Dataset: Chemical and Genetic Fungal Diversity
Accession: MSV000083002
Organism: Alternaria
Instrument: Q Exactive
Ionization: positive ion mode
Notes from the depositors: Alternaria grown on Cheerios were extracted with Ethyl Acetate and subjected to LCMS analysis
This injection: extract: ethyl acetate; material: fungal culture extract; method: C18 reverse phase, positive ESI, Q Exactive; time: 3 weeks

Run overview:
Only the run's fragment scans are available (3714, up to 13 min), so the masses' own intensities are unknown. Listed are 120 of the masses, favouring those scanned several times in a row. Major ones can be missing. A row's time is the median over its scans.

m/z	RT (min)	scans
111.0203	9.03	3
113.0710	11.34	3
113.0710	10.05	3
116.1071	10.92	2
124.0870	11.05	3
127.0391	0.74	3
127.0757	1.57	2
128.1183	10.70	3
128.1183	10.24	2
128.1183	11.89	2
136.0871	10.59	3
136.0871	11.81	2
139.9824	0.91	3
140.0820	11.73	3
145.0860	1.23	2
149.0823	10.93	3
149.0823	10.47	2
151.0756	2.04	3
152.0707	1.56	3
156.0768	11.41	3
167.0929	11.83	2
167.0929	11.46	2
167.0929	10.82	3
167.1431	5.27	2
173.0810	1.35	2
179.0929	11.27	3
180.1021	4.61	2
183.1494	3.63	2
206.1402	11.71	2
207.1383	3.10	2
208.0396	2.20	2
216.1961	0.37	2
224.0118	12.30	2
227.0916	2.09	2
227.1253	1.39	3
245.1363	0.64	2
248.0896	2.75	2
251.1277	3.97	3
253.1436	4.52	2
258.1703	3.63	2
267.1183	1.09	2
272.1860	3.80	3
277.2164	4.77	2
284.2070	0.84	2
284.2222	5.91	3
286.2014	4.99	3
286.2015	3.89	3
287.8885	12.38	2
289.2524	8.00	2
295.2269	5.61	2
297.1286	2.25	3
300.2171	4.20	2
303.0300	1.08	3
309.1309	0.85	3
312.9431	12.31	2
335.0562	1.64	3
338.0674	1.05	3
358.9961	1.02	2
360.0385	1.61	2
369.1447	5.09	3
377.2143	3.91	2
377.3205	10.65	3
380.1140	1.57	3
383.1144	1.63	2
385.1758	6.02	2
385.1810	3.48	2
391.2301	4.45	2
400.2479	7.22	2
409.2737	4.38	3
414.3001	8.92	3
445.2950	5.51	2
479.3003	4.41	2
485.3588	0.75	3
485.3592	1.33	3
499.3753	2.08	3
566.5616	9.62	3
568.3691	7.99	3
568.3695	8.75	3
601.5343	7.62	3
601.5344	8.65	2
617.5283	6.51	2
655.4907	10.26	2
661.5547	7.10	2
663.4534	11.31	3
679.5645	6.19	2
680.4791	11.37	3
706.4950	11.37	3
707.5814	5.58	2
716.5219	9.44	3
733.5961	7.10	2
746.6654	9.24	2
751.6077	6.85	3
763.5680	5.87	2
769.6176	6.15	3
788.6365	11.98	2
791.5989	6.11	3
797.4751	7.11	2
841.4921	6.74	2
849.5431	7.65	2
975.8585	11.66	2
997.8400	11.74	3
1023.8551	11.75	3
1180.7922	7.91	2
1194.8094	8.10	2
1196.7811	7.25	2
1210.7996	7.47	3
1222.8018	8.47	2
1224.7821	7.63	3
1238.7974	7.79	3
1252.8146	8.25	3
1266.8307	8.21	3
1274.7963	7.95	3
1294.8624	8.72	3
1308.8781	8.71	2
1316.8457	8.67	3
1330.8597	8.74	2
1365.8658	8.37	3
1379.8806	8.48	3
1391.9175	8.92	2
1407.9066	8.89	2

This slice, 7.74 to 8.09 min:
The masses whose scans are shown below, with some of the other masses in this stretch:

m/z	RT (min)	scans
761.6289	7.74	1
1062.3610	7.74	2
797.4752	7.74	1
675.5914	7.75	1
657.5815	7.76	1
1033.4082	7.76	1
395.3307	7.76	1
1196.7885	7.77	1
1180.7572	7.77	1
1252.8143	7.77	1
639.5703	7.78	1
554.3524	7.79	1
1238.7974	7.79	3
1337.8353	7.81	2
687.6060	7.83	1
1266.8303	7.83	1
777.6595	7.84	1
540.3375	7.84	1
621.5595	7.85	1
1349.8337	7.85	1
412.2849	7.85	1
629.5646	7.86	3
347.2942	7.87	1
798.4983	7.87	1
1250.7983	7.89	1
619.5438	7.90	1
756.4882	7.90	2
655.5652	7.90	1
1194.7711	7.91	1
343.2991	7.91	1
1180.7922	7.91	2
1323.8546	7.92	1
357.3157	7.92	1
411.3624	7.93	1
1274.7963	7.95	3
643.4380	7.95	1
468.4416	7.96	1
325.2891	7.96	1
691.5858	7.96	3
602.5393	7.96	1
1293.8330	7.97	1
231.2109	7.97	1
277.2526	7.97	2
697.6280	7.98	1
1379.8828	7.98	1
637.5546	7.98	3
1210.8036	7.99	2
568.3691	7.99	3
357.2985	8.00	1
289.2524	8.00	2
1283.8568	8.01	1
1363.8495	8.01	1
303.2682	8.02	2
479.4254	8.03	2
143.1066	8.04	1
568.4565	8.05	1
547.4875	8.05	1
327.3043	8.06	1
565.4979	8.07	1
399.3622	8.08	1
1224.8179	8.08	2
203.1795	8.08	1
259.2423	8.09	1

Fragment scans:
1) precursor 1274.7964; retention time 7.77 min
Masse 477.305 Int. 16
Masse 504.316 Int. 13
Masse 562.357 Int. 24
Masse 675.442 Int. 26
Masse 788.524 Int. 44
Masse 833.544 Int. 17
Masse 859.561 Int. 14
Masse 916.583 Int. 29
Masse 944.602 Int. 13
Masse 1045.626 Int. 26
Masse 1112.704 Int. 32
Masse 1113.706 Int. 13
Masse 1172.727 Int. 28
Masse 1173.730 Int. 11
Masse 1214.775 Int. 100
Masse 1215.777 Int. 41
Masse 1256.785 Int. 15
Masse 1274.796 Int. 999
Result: Losses from the precursor: H2O to 1256.785, C2H4O2 to 1214.775.

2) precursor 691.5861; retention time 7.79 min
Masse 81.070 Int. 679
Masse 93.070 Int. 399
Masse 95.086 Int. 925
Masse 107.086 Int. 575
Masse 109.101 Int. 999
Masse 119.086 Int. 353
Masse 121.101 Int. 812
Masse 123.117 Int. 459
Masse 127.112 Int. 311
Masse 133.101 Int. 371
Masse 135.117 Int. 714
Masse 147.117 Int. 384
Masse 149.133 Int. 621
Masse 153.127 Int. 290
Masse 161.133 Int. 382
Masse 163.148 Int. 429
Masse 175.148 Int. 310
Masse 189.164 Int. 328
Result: Formula candidates: C43H79O6+, score 0.60. The first would be C43H78O6 as [M+H]+. If C43H79O6+: assigned product ions: 189.164 C14H21+, 175.148 C13H19+, 163.148 C12H19+, 161.133 C12H17+, 153.127 C10H17O+, 149.133 C11H17+, 127.112 C8H15O+, 119.086 C9H11+, 109.101 C8H13+, 107.086 C8H11+, 95.086 C7H11+, 93.070 C7H9+, 81.070 C6H9+. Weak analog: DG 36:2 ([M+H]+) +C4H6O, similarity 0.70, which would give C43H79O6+.

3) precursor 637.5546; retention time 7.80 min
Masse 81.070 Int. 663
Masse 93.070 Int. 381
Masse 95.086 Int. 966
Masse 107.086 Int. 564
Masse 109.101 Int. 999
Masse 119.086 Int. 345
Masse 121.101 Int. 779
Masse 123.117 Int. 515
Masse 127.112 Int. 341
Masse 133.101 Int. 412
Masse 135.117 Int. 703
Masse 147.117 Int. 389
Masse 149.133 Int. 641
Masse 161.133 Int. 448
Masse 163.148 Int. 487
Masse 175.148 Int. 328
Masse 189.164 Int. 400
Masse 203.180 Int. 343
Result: Level 4: C43H72O3 | [M+H]+.
Assigned peaks:
  81.070 = C6H9+
  93.070 = C7H9+
  95.086 = C7H11+
  107.086 = C8H11+
  109.101 = C8H13+
  119.086 = C9H11+
  127.112 = C8H15O+
  149.133 = C11H17+
  161.133 = C12H17+
  163.148 = C12H19+
  175.148 = C13H19+
  189.164 = C14H21+
  203.180 = C15H23+

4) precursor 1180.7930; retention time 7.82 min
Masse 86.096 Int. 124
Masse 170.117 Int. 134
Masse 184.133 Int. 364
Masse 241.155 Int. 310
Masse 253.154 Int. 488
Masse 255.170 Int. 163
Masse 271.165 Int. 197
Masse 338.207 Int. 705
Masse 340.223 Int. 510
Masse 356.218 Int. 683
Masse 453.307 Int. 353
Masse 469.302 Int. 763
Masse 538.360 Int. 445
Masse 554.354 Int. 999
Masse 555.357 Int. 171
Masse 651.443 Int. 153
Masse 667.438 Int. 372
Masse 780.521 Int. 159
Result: By mass alone: 170.117 C9H16NO2+, 86.096 C5H12N+.

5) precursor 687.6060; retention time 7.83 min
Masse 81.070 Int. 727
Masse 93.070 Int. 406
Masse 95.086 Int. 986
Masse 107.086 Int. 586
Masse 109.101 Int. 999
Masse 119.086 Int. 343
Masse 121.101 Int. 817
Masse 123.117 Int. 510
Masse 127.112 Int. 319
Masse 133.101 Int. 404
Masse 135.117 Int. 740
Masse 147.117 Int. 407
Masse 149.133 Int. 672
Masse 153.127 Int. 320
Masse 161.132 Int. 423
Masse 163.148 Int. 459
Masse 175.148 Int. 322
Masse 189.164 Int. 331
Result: Formula candidates: C48H79O2+, score 0.83; C43H79N2O4+, score 0.09. The first would be C48H78O2 as [M+H]+. If C48H79O2+: fragment formulas: 189.164 C14H21+, 175.148 C13H19+, 163.148 C12H19+, 161.132 C12H17+, 153.127 C10H17O+, 149.133 C11H17+, 127.112 C8H15O+, 119.086 C9H11+, 109.101 C8H13+, 107.086 C8H11+, 95.086 C7H11+, 93.070 C7H9+, 81.070 C6H9+.

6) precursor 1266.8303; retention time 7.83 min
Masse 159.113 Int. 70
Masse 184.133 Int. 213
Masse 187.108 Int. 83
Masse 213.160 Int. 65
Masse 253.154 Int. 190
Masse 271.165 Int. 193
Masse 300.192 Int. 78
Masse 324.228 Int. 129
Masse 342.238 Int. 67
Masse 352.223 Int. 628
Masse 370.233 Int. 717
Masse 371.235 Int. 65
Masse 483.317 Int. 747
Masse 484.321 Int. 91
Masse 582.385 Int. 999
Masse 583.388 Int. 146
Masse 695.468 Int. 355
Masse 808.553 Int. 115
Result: By mass alone: 159.113 C7H15N2O2+.

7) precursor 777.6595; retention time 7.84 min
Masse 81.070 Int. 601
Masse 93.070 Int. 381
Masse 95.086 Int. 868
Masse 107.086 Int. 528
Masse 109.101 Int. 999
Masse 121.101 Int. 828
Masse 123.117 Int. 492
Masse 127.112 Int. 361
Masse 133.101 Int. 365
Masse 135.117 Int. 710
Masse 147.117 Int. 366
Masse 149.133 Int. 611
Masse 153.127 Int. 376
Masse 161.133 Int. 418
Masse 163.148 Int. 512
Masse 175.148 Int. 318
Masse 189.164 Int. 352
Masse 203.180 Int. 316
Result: By mass alone: 163.148 C12H19+, 161.133 C12H17+, 153.127 C10H17O+, 149.133 C11H17+, 127.112 C8H15O+, 109.101 C8H13+, 107.086 C8H11+, 95.086 C7H11+, 93.070 C7H9+, 81.070 C6H9+.

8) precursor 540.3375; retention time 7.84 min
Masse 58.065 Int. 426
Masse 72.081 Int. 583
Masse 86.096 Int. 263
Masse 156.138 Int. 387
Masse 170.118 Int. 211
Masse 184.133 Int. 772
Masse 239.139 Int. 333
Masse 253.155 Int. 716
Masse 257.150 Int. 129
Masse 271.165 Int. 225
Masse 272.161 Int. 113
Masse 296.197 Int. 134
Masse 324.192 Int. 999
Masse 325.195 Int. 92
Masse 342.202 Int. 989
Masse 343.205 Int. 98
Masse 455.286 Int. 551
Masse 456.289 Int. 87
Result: By mass alone: 170.118 C9H16NO2+, 156.138 C9H18NO+, 86.096 C5H12N+, 72.081 C4H10N+, 58.065 C3H8N+.

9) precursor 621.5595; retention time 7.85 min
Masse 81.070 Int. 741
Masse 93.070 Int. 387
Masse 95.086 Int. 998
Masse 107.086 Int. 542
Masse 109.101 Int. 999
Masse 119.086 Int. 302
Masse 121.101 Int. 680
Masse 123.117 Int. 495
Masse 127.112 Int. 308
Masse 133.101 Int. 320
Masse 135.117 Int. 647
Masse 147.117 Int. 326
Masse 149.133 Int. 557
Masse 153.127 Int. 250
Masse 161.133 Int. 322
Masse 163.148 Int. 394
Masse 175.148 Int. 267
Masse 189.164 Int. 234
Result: By mass alone: 163.148 C12H19+, 161.133 C12H17+, 153.127 C10H17O+, 149.133 C11H17+, 127.112 C8H15O+, 119.086 C9H11+, 109.101 C8H13+, 107.086 C8H11+, 95.086 C7H11+, 93.070 C7H9+, 81.070 C6H9+.

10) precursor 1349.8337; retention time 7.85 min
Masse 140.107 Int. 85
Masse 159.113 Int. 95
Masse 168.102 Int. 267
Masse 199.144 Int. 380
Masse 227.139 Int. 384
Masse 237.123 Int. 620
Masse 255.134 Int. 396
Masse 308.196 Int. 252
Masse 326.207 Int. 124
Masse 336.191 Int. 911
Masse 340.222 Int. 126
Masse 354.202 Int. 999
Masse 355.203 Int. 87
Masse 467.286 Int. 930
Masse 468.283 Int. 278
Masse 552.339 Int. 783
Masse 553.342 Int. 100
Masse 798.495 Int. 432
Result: By mass alone: 159.113 C7H15N2O2+, 140.107 C8H14NO+.

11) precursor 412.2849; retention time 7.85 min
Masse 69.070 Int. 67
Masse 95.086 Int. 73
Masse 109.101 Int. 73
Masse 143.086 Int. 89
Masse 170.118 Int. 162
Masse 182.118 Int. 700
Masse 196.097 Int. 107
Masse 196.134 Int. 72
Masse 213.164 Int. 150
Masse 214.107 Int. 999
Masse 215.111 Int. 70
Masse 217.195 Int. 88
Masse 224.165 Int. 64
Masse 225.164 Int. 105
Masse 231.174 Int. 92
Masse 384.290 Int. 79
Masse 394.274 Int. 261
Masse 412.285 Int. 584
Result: Composition C26H38NO3+; not identified further. Class: Prenol lipids.
Assigned peaks:
  69.070 = C5H9+
  95.086 = C7H11+
  109.101 = C8H13+
  143.086 = C11H11+
  170.118 = C9H16NO2+
  182.118 = C10H16NO2+
  196.097 = C10H14NO3+
  196.134 = C11H18NO2+
  213.164 = C16H21+
  217.195 = C16H25+
  224.165 = C13H22NO2+
  225.164 = C17H21+
  231.174 = C16H23O+
  384.290 = C25H38NO2+ (CO lost)
  394.274 = C26H36NO2+ (H2O lost)
  412.285 = precursor

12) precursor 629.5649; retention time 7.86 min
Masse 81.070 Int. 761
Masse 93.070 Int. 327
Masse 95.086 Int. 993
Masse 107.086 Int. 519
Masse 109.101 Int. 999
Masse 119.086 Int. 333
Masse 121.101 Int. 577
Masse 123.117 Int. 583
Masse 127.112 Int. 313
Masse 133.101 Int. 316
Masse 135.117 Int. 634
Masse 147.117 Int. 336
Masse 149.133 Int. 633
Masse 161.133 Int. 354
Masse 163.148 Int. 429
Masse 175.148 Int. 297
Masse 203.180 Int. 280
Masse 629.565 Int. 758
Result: Formula candidates: C45H73O+, score 0.83. The first would be C45H72O as [M+H]+. If C45H73O+: fragment formulas: 203.180 C15H23+, 175.148 C13H19+, 163.148 C12H19+, 161.133 C12H17+, 149.133 C11H17+, 127.112 C8H15O+, 119.086 C9H11+, 109.101 C8H13+, 107.086 C8H11+, 95.086 C7H11+, 93.070 C7H9+, 81.070 C6H9+.

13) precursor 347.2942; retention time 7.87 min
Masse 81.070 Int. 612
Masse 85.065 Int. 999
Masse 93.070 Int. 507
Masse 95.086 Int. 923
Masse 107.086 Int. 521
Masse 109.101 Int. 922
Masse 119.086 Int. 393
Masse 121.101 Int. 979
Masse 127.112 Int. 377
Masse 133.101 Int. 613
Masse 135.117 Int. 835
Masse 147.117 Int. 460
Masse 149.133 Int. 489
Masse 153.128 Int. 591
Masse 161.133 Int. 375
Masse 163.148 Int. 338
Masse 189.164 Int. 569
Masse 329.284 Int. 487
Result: Composition C23H39O2+; not identified further.
Assigned peaks:
  81.070 = C6H9+
  85.065 = C5H9O+
  93.070 = C7H9+
  95.086 = C7H11+
  107.086 = C8H11+
  109.101 = C8H13+
  119.086 = C9H11+
  127.112 = C8H15O+
  149.133 = C11H17+
  153.128 = C10H17O+
  161.133 = C12H17+
  163.148 = C12H19+
  189.164 = C14H21+
  329.284 = C23H37O+ (H2O lost)

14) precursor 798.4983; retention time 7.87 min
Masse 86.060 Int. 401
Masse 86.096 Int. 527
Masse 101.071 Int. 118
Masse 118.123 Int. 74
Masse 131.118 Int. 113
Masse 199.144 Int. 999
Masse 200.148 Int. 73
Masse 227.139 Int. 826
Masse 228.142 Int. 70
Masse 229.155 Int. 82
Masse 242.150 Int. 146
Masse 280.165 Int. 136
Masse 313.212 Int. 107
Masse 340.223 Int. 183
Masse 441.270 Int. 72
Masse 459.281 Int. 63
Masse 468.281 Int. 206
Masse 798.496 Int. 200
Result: Likely formula C38H67N7O11 ([M+H]+, ion C38H68N7O11+).
Assigned peaks:
  86.060 = C4H8NO+
  86.096 = C5H12N+
  101.071 = C4H9N2O+
  118.123 = C6H16NO+
  131.118 = C6H15N2O+
  199.144 = C10H19N2O2+
  227.139 = C11H19N2O3+
  229.155 = C11H21N2O3+
  242.150 = C11H20N3O3+
  280.165 = C14H22N3O3+
  313.212 = C16H29N2O4+
  340.223 = C17H30N3O4+
  798.496 = precursor

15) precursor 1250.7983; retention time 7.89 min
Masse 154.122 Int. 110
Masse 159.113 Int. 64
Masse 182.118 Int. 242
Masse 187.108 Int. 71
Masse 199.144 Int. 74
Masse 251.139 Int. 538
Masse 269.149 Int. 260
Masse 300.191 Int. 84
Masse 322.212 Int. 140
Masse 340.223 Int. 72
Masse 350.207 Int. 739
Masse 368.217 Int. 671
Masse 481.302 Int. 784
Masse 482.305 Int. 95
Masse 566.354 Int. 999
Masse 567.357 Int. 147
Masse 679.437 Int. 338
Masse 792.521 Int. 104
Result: By mass alone: 159.113 C7H15N2O2+, 154.122 C9H16NO+.

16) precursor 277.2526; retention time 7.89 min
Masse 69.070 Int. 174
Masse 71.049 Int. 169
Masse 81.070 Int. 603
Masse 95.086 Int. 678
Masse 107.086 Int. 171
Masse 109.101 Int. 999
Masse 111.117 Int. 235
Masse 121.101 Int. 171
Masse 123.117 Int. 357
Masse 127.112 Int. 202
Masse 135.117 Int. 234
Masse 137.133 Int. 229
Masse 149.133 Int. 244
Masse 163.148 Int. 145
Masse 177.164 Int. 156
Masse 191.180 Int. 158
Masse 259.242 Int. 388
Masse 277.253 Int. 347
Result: Composition C19H33O+; not identified further.
Assigned peaks:
  69.070 = C5H9+
  71.049 = C4H7O+
  81.070 = C6H9+
  95.086 = C7H11+
  107.086 = C8H11+
  109.101 = C8H13+
  111.117 = C8H15+
  127.112 = C8H15O+
  137.133 = C10H17+
  149.133 = C11H17+
  163.148 = C12H19+
  177.164 = C13H21+
  191.180 = C14H23+ (C5H10O lost)
  259.242 = C19H31+ (H2O lost)
  277.253 = precursor

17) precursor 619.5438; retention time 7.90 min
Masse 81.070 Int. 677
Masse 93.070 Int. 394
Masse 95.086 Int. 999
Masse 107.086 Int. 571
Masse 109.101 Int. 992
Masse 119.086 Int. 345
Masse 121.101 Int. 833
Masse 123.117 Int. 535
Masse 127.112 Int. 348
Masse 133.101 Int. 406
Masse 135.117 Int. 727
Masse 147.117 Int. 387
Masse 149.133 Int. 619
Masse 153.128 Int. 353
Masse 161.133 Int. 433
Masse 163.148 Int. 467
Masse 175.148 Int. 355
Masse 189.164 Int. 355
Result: Level 4: C43H71O2+.
Assigned peaks:
  81.070 = C6H9+
  93.070 = C7H9+
  95.086 = C7H11+
  107.086 = C8H11+
  109.101 = C8H13+
  119.086 = C9H11+
  127.112 = C8H15O+
  149.133 = C11H17+
  153.128 = C10H17O+
  161.133 = C12H17+
  163.148 = C12H19+
  175.148 = C13H19+
  189.164 = C14H21+

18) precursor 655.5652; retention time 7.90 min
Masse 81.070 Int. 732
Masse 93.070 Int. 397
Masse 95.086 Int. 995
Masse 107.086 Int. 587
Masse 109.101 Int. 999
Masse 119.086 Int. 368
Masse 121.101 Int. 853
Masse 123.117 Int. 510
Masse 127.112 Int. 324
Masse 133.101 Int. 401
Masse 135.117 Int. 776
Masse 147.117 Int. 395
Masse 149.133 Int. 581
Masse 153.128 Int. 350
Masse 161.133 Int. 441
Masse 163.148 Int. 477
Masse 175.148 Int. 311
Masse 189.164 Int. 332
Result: By mass alone: 163.148 C12H19+, 161.133 C12H17+, 153.128 C10H17O+, 149.133 C11H17+, 127.112 C8H15O+, 119.086 C9H11+, 109.101 C8H13+, 107.086 C8H11+, 95.086 C7H11+, 93.070 C7H9+, 81.070 C6H9+.

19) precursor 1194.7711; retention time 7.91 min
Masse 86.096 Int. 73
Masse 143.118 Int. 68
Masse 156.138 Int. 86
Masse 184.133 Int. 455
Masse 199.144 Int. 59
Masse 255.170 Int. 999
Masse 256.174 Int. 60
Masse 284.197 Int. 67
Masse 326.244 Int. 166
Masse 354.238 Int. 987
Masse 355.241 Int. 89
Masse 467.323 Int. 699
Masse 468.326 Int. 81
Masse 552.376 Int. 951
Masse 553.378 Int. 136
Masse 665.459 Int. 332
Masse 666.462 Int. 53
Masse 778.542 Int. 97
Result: By mass alone: 156.138 C9H18NO+, 143.118 C7H15N2O+, 86.096 C5H12N+.

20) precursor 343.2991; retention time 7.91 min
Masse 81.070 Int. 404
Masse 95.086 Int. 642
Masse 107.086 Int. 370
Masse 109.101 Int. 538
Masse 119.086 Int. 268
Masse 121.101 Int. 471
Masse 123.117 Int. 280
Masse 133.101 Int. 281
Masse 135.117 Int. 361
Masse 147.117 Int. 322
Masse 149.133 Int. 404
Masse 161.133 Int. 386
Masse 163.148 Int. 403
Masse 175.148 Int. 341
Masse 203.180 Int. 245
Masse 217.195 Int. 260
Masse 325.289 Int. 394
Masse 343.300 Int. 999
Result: Composition C24H39O+; not identified further. Class: Steroids and steroid derivatives.
Assigned peaks:
  81.070 = C6H9+
  95.086 = C7H11+
  107.086 = C8H11+
  109.101 = C8H13+
  119.086 = C9H11+
  149.133 = C11H17+
  161.133 = C12H17+
  163.148 = C12H19+
  175.148 = C13H19+
  203.180 = C15H23+
  217.195 = C16H25+
  325.289 = C24H37+ (H2O lost)
  343.300 = precursor

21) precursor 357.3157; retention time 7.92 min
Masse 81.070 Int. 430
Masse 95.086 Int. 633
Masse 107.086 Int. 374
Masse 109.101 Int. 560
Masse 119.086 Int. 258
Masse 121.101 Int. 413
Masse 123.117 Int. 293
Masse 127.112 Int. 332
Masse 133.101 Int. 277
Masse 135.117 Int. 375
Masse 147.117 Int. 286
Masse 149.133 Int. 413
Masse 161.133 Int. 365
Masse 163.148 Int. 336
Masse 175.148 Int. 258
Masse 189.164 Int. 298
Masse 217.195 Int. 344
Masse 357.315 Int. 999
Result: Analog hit: 24(S)-hydroxycholesterol | CC(C)C(O)CCC(C)C1CCC2C3CC=C4CC(O)CCC4(C)C3CCC12C | [M+H-H2O]+ | delta -28.0313 | -C2H4. That gives C25H41O+.
Assigned peaks:
  81.070 = C6H9+
  95.086 = C7H11+
  107.086 = C8H11+
  109.101 = C8H13+
  119.086 = C9H11+
  127.112 = C8H15O+
  149.133 = C11H17+
  161.133 = C12H17+
  163.148 = C12H19+
  175.148 = C13H19+
  189.164 = C14H21+
  217.195 = C16H25+
  357.315 = precursor

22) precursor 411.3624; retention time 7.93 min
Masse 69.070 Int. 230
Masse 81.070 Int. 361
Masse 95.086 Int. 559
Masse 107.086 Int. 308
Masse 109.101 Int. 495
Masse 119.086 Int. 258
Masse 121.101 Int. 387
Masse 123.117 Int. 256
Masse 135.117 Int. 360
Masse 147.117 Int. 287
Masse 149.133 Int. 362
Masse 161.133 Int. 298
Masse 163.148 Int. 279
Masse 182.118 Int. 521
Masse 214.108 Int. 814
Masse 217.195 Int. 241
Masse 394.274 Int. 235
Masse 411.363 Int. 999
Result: By mass alone: 163.148 C12H19+, 161.133 C12H17+, 149.133 C11H17+, 119.086 C9H11+, 109.101 C8H13+, 107.086 C8H11+, 95.086 C7H11+, 81.070 C6H9+, 69.070 C5H9+.

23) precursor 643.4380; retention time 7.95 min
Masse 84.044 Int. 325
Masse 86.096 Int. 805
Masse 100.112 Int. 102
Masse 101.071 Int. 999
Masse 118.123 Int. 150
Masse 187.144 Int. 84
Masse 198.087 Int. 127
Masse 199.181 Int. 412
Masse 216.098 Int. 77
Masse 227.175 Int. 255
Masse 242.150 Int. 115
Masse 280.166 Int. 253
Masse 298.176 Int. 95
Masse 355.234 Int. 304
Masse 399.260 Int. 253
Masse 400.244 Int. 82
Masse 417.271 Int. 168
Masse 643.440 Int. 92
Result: Ion formula probably C31H59N6O8+.
Assigned peaks:
  84.044 = C4H6NO+
  86.096 = C5H12N+
  100.112 = C6H14N+
  101.071 = C4H9N2O+
  118.123 = C6H16NO+
  187.144 = C9H19N2O2+
  198.087 = C8H12N3O3+
  199.181 = C11H23N2O+
  216.098 = C8H14N3O4+
  227.175 = C12H23N2O2+
  242.150 = C11H20N3O3+
  280.166 = C14H22N3O3+
  298.176 = C14H24N3O4+
  399.260 = C19H35N4O5+
  400.244 = C19H34N3O6+
  417.271 = C19H37N4O6+
  643.440 = precursor

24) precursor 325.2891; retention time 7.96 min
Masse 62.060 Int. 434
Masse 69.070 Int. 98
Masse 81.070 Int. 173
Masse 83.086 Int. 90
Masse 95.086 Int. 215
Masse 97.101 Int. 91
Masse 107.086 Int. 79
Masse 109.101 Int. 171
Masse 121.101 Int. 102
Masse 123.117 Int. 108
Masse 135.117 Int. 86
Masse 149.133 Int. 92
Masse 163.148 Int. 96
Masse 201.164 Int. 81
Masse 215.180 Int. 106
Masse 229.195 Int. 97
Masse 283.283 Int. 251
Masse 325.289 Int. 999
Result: Composition C24H37+; not identified further. This ion alone may not settle the call.
Assigned peaks:
  69.070 = C5H9+
  81.070 = C6H9+
  83.086 = C6H11+
  95.086 = C7H11+
  97.101 = C7H13+
  107.086 = C8H11+
  109.101 = C8H13+
  149.133 = C11H17+
  163.148 = C12H19+
  201.164 = C15H21+
  215.180 = C16H23+
  229.195 = C17H25+ (C7H12 lost)
  325.289 = precursor

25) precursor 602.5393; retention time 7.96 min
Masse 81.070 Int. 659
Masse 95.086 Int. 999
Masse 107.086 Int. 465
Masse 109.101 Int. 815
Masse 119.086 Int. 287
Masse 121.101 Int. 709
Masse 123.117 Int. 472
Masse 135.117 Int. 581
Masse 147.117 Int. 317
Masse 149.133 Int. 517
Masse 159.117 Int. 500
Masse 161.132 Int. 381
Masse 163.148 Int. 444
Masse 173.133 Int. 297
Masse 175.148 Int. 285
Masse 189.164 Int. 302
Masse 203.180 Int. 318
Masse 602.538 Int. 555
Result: By mass alone: 173.133 C13H17+, 163.148 C12H19+, 161.132 C12H17+, 159.117 C12H15+, 149.133 C11H17+, 119.086 C9H11+, 109.101 C8H13+, 107.086 C8H11+, 95.086 C7H11+, 81.070 C6H9+.

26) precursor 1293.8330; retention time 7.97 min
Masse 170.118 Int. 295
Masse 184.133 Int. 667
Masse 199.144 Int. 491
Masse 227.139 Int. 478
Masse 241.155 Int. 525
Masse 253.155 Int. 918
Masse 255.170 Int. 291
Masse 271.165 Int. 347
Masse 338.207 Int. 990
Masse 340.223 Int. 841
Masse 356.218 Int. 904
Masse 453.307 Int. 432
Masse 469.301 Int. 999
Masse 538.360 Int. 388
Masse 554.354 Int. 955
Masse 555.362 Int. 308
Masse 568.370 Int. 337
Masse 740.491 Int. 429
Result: By mass alone: 170.118 C9H16NO2+.

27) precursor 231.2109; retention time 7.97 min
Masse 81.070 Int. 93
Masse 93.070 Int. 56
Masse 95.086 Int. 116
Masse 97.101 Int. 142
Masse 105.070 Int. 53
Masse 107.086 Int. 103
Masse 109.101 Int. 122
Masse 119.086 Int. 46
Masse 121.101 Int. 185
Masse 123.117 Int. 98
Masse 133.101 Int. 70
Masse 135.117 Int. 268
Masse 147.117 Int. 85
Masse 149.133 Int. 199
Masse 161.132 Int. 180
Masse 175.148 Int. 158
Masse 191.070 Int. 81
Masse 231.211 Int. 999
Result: Composition C17H27+; not identified further.
Assigned peaks:
  81.070 = C6H9+
  93.070 = C7H9+
  95.086 = C7H11+
  97.101 = C7H13+
  105.070 = C8H9+
  107.086 = C8H11+
  109.101 = C8H13+
  119.086 = C9H11+
  149.133 = C11H17+ (C6H10 lost)
  161.132 = C12H17+ (C5H10 lost)
  175.148 = C13H19+ (C4H8 lost)
  231.211 = precursor

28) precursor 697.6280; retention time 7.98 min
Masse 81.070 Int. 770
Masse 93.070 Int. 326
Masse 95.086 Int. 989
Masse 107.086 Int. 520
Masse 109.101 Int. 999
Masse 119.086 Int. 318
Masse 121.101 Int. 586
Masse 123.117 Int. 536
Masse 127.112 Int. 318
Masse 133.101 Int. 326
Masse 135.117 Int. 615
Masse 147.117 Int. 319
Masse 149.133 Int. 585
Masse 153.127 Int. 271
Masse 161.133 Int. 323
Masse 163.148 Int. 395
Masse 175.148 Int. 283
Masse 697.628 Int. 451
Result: Ion formula probably C50H81O+.
Assigned peaks:
  81.070 = C6H9+
  93.070 = C7H9+
  95.086 = C7H11+
  107.086 = C8H11+
  109.101 = C8H13+
  119.086 = C9H11+
  127.112 = C8H15O+
  149.133 = C11H17+
  153.127 = C10H17O+
  161.133 = C12H17+
  163.148 = C12H19+
  175.148 = C13H19+
  697.628 = precursor

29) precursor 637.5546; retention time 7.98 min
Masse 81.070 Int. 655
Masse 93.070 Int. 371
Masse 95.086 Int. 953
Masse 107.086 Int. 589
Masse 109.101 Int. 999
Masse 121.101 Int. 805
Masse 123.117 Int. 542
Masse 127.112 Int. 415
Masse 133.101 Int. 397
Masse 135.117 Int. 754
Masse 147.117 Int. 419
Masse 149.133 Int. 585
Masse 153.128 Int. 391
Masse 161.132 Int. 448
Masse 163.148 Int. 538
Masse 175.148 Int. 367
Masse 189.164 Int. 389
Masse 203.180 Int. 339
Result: Formula only (level 4): C43H72O3, [M+H]+.
Assigned peaks:
  81.070 = C6H9+
  93.070 = C7H9+
  95.086 = C7H11+
  107.086 = C8H11+
  109.101 = C8H13+
  127.112 = C8H15O+
  149.133 = C11H17+
  153.128 = C10H17O+
  161.132 = C12H17+
  163.148 = C12H19+
  175.148 = C13H19+
  189.164 = C14H21+
  203.180 = C15H23+

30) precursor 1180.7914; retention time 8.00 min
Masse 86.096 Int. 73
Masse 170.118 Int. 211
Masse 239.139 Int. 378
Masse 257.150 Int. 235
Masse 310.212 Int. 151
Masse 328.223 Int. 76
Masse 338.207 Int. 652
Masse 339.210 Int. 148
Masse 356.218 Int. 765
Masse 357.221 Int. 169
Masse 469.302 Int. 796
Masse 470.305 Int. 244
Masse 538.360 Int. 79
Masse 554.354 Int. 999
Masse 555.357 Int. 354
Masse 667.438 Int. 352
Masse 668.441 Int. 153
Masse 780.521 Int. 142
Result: By mass alone: 170.118 C9H16NO2+, 86.096 C5H12N+.

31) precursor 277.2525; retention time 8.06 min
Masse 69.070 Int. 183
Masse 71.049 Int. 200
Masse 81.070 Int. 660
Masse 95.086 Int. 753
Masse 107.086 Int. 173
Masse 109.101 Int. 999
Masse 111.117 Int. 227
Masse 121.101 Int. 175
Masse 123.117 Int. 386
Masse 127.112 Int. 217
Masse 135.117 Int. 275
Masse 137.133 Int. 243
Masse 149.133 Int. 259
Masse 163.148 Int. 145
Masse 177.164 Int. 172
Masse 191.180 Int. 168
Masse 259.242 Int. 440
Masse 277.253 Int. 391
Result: Composition C19H33O+; not identified further.
Assigned peaks:
  69.070 = C5H9+
  71.049 = C4H7O+
  81.070 = C6H9+
  95.086 = C7H11+
  107.086 = C8H11+
  109.101 = C8H13+
  111.117 = C8H15+
  127.112 = C8H15O+
  137.133 = C10H17+
  149.133 = C11H17+
  163.148 = C12H19+
  177.164 = C13H21+
  191.180 = C14H23+ (C5H10O lost)
  259.242 = C19H31+ (H2O lost)
  277.253 = precursor

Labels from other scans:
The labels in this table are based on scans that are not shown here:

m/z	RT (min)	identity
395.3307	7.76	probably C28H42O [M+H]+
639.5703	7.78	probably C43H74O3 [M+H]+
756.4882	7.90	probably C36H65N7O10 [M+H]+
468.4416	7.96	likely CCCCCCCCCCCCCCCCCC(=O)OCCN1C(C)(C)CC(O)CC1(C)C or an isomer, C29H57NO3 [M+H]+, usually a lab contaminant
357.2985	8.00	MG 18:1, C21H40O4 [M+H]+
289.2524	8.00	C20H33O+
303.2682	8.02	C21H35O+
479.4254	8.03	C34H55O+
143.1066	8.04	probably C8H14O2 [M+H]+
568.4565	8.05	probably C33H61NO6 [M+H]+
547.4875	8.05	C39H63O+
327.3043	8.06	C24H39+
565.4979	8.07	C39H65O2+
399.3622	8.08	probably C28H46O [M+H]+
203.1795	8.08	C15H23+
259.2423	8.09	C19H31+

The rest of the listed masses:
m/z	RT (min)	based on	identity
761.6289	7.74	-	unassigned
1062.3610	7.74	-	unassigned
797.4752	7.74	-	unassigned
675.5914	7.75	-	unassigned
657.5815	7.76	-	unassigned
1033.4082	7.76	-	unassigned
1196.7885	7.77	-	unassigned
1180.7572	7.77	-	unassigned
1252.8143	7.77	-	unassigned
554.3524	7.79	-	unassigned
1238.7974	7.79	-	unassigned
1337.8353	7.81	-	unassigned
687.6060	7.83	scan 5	unassigned
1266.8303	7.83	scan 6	unassigned
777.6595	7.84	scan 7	unassigned
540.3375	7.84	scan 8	unassigned
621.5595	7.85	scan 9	unassigned
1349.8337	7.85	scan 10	unassigned
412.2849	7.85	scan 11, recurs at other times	C26H38NO3+ (perhaps background, or a peak's tail)
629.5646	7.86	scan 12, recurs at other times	unassigned (perhaps background, or a peak's tail)
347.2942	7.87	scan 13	C23H39O2+
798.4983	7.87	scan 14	probably C38H67N7O11 [M+H]+
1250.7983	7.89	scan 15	unassigned
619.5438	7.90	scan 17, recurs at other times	C43H71O2+ (perhaps background, or a peak's tail)
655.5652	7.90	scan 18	unassigned
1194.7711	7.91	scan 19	unassigned
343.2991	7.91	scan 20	C24H39O+
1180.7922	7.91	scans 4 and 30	unassigned
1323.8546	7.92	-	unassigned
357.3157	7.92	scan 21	C25H41O+
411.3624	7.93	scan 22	unassigned
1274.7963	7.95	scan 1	unassigned
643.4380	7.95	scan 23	tentatively C31H59N6O8+
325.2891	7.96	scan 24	probably C24H37+
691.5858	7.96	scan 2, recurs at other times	unassigned (perhaps background, or a peak's tail)
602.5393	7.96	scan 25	unassigned
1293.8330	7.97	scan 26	unassigned
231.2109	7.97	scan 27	C17H27+
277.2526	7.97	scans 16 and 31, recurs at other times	C19H33O+ (perhaps background, or a peak's tail)
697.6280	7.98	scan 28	tentatively C50H81O+
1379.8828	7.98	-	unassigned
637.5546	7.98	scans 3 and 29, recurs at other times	probably C43H72O3 [M+H]+ (perhaps background, or a peak's tail)
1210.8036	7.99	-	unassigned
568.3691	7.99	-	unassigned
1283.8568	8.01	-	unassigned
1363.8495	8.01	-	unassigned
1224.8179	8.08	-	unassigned